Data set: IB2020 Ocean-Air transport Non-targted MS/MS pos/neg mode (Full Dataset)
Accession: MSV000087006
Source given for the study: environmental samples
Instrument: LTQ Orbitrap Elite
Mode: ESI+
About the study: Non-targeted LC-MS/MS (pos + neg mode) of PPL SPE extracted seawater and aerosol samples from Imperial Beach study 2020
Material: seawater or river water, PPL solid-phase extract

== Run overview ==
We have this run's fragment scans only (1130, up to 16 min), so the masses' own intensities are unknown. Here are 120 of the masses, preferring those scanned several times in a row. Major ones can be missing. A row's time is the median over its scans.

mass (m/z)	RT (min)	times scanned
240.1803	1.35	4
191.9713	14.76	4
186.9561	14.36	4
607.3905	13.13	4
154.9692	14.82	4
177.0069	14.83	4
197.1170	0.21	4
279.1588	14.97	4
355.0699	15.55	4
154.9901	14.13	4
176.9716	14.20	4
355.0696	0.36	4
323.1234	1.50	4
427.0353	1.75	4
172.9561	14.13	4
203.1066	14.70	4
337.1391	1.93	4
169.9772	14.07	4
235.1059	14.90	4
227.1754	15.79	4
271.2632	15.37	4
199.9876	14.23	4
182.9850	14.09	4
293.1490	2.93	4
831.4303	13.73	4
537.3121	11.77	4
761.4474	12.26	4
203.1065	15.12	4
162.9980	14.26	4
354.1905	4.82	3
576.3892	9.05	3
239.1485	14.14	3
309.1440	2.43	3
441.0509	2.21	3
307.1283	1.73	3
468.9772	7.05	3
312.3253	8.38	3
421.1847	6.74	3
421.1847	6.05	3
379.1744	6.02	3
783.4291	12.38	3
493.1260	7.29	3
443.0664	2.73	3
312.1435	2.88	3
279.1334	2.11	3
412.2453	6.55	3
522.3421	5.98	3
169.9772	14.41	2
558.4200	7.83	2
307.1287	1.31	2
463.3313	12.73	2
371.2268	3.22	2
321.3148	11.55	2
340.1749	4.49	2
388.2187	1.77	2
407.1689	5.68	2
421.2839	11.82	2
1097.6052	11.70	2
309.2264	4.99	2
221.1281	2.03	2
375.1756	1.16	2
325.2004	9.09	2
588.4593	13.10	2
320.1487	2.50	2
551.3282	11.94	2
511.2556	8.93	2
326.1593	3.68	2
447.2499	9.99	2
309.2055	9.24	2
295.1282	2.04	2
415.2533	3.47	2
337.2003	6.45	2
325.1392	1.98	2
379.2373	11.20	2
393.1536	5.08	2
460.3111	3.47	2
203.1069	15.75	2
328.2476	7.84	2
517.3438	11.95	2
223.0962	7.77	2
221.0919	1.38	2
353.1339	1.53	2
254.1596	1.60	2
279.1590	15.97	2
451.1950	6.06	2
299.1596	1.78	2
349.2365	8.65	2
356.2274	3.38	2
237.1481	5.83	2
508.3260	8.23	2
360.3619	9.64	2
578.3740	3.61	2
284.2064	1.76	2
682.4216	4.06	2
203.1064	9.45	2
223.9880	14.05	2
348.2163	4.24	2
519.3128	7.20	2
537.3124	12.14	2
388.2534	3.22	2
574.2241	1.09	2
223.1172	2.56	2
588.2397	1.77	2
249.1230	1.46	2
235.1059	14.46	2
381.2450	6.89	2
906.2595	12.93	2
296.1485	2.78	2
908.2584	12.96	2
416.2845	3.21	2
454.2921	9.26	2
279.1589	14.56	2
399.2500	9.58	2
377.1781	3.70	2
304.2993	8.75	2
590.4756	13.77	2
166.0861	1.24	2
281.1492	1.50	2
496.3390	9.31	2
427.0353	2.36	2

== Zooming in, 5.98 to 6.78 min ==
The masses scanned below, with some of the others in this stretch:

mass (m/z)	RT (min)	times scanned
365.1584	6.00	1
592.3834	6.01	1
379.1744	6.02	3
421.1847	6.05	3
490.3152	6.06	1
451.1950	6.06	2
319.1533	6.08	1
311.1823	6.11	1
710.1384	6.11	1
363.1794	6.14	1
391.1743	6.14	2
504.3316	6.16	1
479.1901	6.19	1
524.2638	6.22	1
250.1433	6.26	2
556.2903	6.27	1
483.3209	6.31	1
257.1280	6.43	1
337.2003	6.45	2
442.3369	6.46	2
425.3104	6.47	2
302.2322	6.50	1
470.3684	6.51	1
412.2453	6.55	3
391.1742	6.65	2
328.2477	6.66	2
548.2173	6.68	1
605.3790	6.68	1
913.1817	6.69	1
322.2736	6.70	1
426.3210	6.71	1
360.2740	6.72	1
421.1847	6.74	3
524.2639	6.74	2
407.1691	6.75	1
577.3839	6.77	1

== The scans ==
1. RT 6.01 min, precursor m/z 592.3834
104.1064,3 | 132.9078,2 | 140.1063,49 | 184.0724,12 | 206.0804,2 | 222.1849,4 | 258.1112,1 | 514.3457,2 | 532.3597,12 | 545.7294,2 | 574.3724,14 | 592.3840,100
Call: Ion formula C33H54NO8+; adduct and structure open. Estimated probability 0.91.
Peak assignments: 104.1064 = C5H14NO+; 140.1063 = C8H14NO+; 222.1849 = C14H24NO+; 532.3597 = C31H50NO6+ (C2H4O2 lost); 574.3724 = C33H52NO7+ (H2O lost); 592.3840 = precursor

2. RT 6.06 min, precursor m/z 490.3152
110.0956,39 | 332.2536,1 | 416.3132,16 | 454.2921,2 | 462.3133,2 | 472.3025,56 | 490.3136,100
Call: Ion formula C28H44NO6+; adduct and structure open. Estimated probability 1.00.
Peak assignments: 110.0956 = C7H12N+; 416.3132 = C26H42NO3+ (C2H2O3 lost); 472.3025 = C28H42NO5+ (H2O lost); 490.3136 = precursor
Structure candidates for C28H43NO6 [M+H]+, most likely first: 14% Borrelidin, CC1CC(C)CC(C)C(O)C(C#N)=CC=CCC(C2CCCC2C(=O)O)OC(=O)CC(O)C(C)C1; 86% other

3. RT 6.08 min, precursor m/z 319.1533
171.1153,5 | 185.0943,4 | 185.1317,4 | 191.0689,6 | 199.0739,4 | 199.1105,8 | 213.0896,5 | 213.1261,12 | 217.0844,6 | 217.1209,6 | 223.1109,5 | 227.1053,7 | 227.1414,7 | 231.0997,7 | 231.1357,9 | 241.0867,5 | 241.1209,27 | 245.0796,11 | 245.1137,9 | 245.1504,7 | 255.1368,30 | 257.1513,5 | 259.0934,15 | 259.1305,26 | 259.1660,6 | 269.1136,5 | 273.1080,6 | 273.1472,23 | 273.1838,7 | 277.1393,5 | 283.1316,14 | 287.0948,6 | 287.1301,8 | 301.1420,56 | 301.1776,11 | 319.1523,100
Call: Ion formula C18H23O5+; adduct and structure open. Estimated probability 1.00.
Peak assignments: 171.1153 = C13H15+; 185.0943 = C13H13O+; 185.1317 = C14H17+; 191.0689 = C11H11O3+; 199.0739 = C13H11O2+; 199.1105 = C14H15O+; 213.0896 = C14H13O2+; 213.1261 = C15H17O+; 217.0844 = C13H13O3+; 217.1209 = C14H17O2+; 223.1109 = C16H15O+; 227.1053 = C15H15O2+ (C3H8O3 lost); 227.1414 = C16H19O+ (C2H4O4 lost); 231.0997 = C14H15O3+ (C4H8O2 lost); 231.1357 = C15H19O2+ (C3H4O3 lost); 241.1209 = C16H17O2+ (C2H6O3 lost); 245.0796 = C14H13O4+ (C4H10O lost); 255.1368 = C17H19O2+ (CH2O2 + H2O lost); 257.1513 = C17H21O2+ (CH2O3 lost); 259.1305 = C16H19O3+ (C2H4O2 lost); 273.1472 = C17H21O3+ (CH2O2 lost); 283.1316 = C18H19O3+ (2 H2O lost); 301.1420 = C18H21O4+ (H2O lost); 319.1523 = precursor

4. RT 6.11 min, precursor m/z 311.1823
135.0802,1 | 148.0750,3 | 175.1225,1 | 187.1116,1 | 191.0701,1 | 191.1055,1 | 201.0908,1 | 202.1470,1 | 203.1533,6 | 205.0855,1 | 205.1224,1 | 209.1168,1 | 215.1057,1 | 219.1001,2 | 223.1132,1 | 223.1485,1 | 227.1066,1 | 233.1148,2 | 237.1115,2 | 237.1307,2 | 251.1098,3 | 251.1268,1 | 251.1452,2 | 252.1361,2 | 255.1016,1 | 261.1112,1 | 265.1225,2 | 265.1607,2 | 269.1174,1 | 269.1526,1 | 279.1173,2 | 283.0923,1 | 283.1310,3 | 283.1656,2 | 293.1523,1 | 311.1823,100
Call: No confident match or formula.

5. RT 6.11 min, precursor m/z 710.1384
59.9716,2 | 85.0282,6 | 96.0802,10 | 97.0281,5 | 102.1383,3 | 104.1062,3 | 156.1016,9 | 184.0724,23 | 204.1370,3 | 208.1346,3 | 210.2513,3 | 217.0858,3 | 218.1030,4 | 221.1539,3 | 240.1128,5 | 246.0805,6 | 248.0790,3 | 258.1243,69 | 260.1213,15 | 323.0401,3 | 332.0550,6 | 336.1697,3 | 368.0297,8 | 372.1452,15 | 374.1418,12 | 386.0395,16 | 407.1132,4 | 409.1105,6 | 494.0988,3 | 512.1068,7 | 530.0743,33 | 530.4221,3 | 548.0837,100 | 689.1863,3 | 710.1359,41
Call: Neutral losses: C6H10O5 to 548.0837, C6H12O6 to 530.0743. Low-mass fragments fit 156.1016 C8H14NO2+, 96.0802 C6H10N+, 85.0282 C4H5O2+.

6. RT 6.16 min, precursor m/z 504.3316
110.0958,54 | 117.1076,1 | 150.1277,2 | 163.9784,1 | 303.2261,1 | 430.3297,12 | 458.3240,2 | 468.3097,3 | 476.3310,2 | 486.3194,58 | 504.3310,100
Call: C29H46NO6+; most likely C29H45NO6 as [M+H]+. No structure assigned. Estimated probability 0.92.
Peak assignments: 110.0958 = C7H12N+; 430.3297 = C27H44NO3+ (C2H2O3 lost); 468.3097 = C29H42NO4+ (2 H2O lost); 486.3194 = C29H44NO5+ (H2O lost); 504.3310 = precursor

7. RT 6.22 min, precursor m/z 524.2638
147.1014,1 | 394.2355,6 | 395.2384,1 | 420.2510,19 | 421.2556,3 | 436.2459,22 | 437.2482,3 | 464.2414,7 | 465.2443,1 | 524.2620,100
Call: Ion formula probably C30H38NO7+. Estimated probability 0.69.
Peak assignments: 147.1014 = C7H15O3+; 394.2355 = C25H32NO3+; 420.2510 = C27H34NO3+; 436.2459 = C27H34NO4+ (C3H4O3 lost); 464.2414 = C28H34NO5+ (C2H4O2 lost); 524.2620 = precursor

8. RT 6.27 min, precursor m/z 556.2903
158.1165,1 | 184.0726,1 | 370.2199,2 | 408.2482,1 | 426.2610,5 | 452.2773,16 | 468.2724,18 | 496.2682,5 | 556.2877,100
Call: Formula candidates: C31H42NO8+ 0.79; C26H47NNaO8S+ 0.10. Under C31H42NO8+: fragment formulas: 496.2682 C29H38NO6+, 468.2724 C28H38NO5+, 452.2773 C28H38NO4+, 426.2610 C26H36NO4+, 370.2199 C19H32NO6+, 158.1165 C8H16NO2+. Neutral losses: C2H4O2 to 496.2682.

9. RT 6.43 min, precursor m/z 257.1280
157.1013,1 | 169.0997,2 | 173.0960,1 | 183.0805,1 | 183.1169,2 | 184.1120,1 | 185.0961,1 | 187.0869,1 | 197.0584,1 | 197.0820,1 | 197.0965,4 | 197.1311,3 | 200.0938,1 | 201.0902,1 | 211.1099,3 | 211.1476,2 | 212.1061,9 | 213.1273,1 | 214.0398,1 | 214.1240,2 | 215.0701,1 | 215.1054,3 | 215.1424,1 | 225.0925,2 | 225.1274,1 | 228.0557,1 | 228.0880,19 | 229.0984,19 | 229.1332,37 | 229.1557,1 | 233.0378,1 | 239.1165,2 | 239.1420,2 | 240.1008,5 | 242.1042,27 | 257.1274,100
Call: Ion formula C15H17N2O2+; adduct and structure open. Estimated probability 1.00.
Peak assignments: 169.0997 = C13H13+ (C2H4N2O2 lost); 212.1061 = C14H14NO+ (CH3NO lost); 215.1054 = C14H15O2+ (CH2N2 lost); 228.0880 = C13H12N2O2+•; 229.1332 = C14H17N2O+ (CO lost); 239.1165 = C15H15N2O+ (H2O lost); 240.1008 = C15H14NO2+ (NH3 lost); 242.1042 = C14H14N2O2+•; 257.1274 = precursor

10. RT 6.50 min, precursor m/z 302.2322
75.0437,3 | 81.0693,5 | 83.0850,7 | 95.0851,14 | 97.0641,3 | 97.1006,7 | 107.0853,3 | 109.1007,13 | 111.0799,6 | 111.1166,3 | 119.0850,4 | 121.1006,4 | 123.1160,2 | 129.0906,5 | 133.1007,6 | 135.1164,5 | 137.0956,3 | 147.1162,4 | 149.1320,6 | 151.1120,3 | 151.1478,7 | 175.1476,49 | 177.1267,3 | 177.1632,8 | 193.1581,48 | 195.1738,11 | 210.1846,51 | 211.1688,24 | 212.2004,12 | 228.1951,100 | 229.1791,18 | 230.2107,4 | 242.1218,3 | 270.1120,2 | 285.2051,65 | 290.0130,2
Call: Ion formula C16H32NO4+; adduct and structure open. Estimated probability 0.93.
Peak assignments: 81.0693 = C6H9+; 83.0850 = C6H11+; 95.0851 = C7H11+; 97.1006 = C7H13+; 109.1007 = C8H13+; 111.0799 = C7H11O+; 121.1006 = C9H13+; 129.0906 = C7H13O2+; 133.1007 = C10H13+; 135.1164 = C10H15+; 149.1320 = C11H17+; 151.1478 = C11H19+; 175.1476 = C13H19+; 177.1632 = C13H21+; 193.1581 = C13H21O+; 195.1738 = C13H23O+; 210.1846 = C13H24NO+ (C3H8O3 lost); 211.1688 = C13H23O2+ (C3H9NO2 lost); 212.2004 = C13H26NO+ (C3H6O3 lost); 228.1951 = C13H26NO2+ (C3H6O2 lost); 229.1791 = C13H25O3+ (C3H7NO lost); 230.2107 = C13H28NO2+ (C3H4O2 lost); 285.2051 = C16H29O4+ (NH3 lost)

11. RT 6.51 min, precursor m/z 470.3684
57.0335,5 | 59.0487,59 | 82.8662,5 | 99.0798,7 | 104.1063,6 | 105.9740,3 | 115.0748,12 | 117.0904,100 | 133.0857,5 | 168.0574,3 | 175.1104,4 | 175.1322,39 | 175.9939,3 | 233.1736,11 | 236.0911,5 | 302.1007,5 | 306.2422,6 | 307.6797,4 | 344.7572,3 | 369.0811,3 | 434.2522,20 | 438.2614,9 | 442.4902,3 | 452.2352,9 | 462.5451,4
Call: C23H52NO8+; most likely C23H48O8 as [M+NH4]+. No structure assigned. Estimated probability 0.93. Likely class: Organooxygen compounds.
Peak assignments: 57.0335 = C3H5O+; 59.0487 = C3H7O+; 99.0798 = C6H11O+; 115.0748 = C6H11O2+; 117.0904 = C6H13O2+; 133.0857 = C6H13O3+; 175.1104 = C12H15O+; 175.1322 = C9H19O3+; 233.1736 = C12H25O4+
Structure candidates for C23H48O8 [M+NH4]+, most likely first: 18% CCOCC(C)OCC(C)OCC(C)OCC(C)OCC(C)OCC(C)OCC(C)O; 18% CCOC(C)COC(C)COC(C)COC(C)COC(C)COC(C)COC(C)CO; 64% other

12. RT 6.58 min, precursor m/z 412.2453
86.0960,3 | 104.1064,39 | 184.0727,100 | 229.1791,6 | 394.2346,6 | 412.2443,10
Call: Lipid: LPC 10:0 (C18H38NO7P, [M+H]+).
Peak assignments: 104.1064 = C5H14NO+; 184.0727 = C5H15NO4P+; 229.1791 = C13H25O3+; 394.2346 = C18H37NO6P+ (H2O lost); 412.2443 = precursor

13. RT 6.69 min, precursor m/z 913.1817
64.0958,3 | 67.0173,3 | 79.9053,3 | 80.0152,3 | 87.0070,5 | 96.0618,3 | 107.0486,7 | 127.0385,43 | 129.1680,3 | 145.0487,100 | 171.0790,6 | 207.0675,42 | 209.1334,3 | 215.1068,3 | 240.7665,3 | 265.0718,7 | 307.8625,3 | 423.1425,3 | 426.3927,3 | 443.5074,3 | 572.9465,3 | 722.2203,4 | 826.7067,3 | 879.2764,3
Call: Low-mass fragments fit 145.0487 C6H9O4+, 127.0385 C6H7O3+, 107.0486 C7H7O+, 87.0070 C3H3O3+.

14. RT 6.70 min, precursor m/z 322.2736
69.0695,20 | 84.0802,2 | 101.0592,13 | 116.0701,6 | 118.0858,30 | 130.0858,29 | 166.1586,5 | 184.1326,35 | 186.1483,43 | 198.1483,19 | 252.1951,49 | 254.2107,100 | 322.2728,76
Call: C20H36NO2+; most likely C20H35NO2 as [M+H]+. No structure assigned. Estimated probability 0.88.
Peak assignments: 69.0695 = C5H9+; 101.0592 = C5H9O2+; 116.0701 = C5H10NO2+; 118.0858 = C5H12NO2+; 130.0858 = C6H12NO2+; 166.1586 = C11H20N+; 184.1326 = C10H18NO2+; 186.1483 = C10H20NO2+; 198.1483 = C11H20NO2+; 252.1951 = C15H26NO2+ (C5H10 lost); 254.2107 = C15H28NO2+ (C5H8 lost); 322.2728 = precursor

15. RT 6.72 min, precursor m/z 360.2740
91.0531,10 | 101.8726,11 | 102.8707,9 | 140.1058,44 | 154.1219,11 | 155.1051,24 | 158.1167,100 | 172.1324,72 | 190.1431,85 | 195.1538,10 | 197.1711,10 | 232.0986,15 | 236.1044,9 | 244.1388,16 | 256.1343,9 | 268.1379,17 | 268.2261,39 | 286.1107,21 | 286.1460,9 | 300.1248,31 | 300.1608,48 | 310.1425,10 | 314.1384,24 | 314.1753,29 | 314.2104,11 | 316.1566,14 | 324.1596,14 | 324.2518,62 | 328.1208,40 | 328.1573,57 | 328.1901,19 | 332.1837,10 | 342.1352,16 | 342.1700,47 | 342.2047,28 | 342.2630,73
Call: C19H38NO5+; most likely C19H37NO5 as [M+H]+. No structure assigned. Estimated probability 0.92.
Peak assignments: 91.0531 = C7H7+; 140.1058 = C8H14NO+; 154.1219 = C9H16NO+; 155.1051 = C9H15O2+; 158.1167 = C8H16NO2+; 172.1324 = C9H18NO2+; 190.1431 = C9H20NO3+; 268.2261 = C16H30NO2+ (C3H8O3 lost); 324.2518 = C19H34NO3+ (2 H2O lost); 342.2630 = C19H36NO4+ (H2O lost)

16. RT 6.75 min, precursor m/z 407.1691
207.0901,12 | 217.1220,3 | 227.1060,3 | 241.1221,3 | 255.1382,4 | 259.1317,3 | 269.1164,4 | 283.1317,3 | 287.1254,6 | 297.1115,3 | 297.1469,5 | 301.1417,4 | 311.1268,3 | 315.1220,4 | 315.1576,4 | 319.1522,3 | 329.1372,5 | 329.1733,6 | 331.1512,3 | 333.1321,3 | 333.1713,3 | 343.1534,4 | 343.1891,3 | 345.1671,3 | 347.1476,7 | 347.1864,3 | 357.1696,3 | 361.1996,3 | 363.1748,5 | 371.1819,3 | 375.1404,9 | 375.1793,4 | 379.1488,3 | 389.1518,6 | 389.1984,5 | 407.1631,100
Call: Neutral losses: CH4O to 375.1404, C2H4O2 to 347.1476, C6H12O6 to 227.1060.

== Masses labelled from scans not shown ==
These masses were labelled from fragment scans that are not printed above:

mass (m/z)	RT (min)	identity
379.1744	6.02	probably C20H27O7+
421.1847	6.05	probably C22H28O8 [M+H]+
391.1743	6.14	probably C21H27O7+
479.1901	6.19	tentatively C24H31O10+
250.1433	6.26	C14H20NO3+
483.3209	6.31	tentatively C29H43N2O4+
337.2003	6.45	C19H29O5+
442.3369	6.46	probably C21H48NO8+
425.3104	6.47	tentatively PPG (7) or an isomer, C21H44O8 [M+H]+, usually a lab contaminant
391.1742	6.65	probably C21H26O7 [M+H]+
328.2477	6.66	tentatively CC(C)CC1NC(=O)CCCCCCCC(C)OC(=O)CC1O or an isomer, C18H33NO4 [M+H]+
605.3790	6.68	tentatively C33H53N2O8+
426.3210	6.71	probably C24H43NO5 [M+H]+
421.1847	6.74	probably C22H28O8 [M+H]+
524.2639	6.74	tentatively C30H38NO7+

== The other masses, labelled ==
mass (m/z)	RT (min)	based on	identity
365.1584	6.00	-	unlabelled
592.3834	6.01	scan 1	C33H54NO8+
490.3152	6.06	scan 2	C28H44NO6+
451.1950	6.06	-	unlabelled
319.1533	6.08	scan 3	C18H23O5+
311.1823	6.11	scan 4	unlabelled
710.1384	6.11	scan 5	unlabelled
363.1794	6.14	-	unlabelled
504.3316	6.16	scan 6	probably C29H45NO6 [M+H]+
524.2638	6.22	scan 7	tentatively C30H38NO7+
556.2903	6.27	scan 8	unlabelled
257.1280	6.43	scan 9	C15H17N2O2+
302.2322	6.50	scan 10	C16H32NO4+
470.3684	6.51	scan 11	probably C23H48O8 [M+NH4]+
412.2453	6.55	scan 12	LPC 10:0, C18H38NO7P [M+H]+
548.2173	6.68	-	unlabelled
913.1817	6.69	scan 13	unlabelled
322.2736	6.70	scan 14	probably C20H35NO2 [M+H]+
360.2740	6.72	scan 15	probably C19H37NO5 [M+H]+
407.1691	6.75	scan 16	unlabelled
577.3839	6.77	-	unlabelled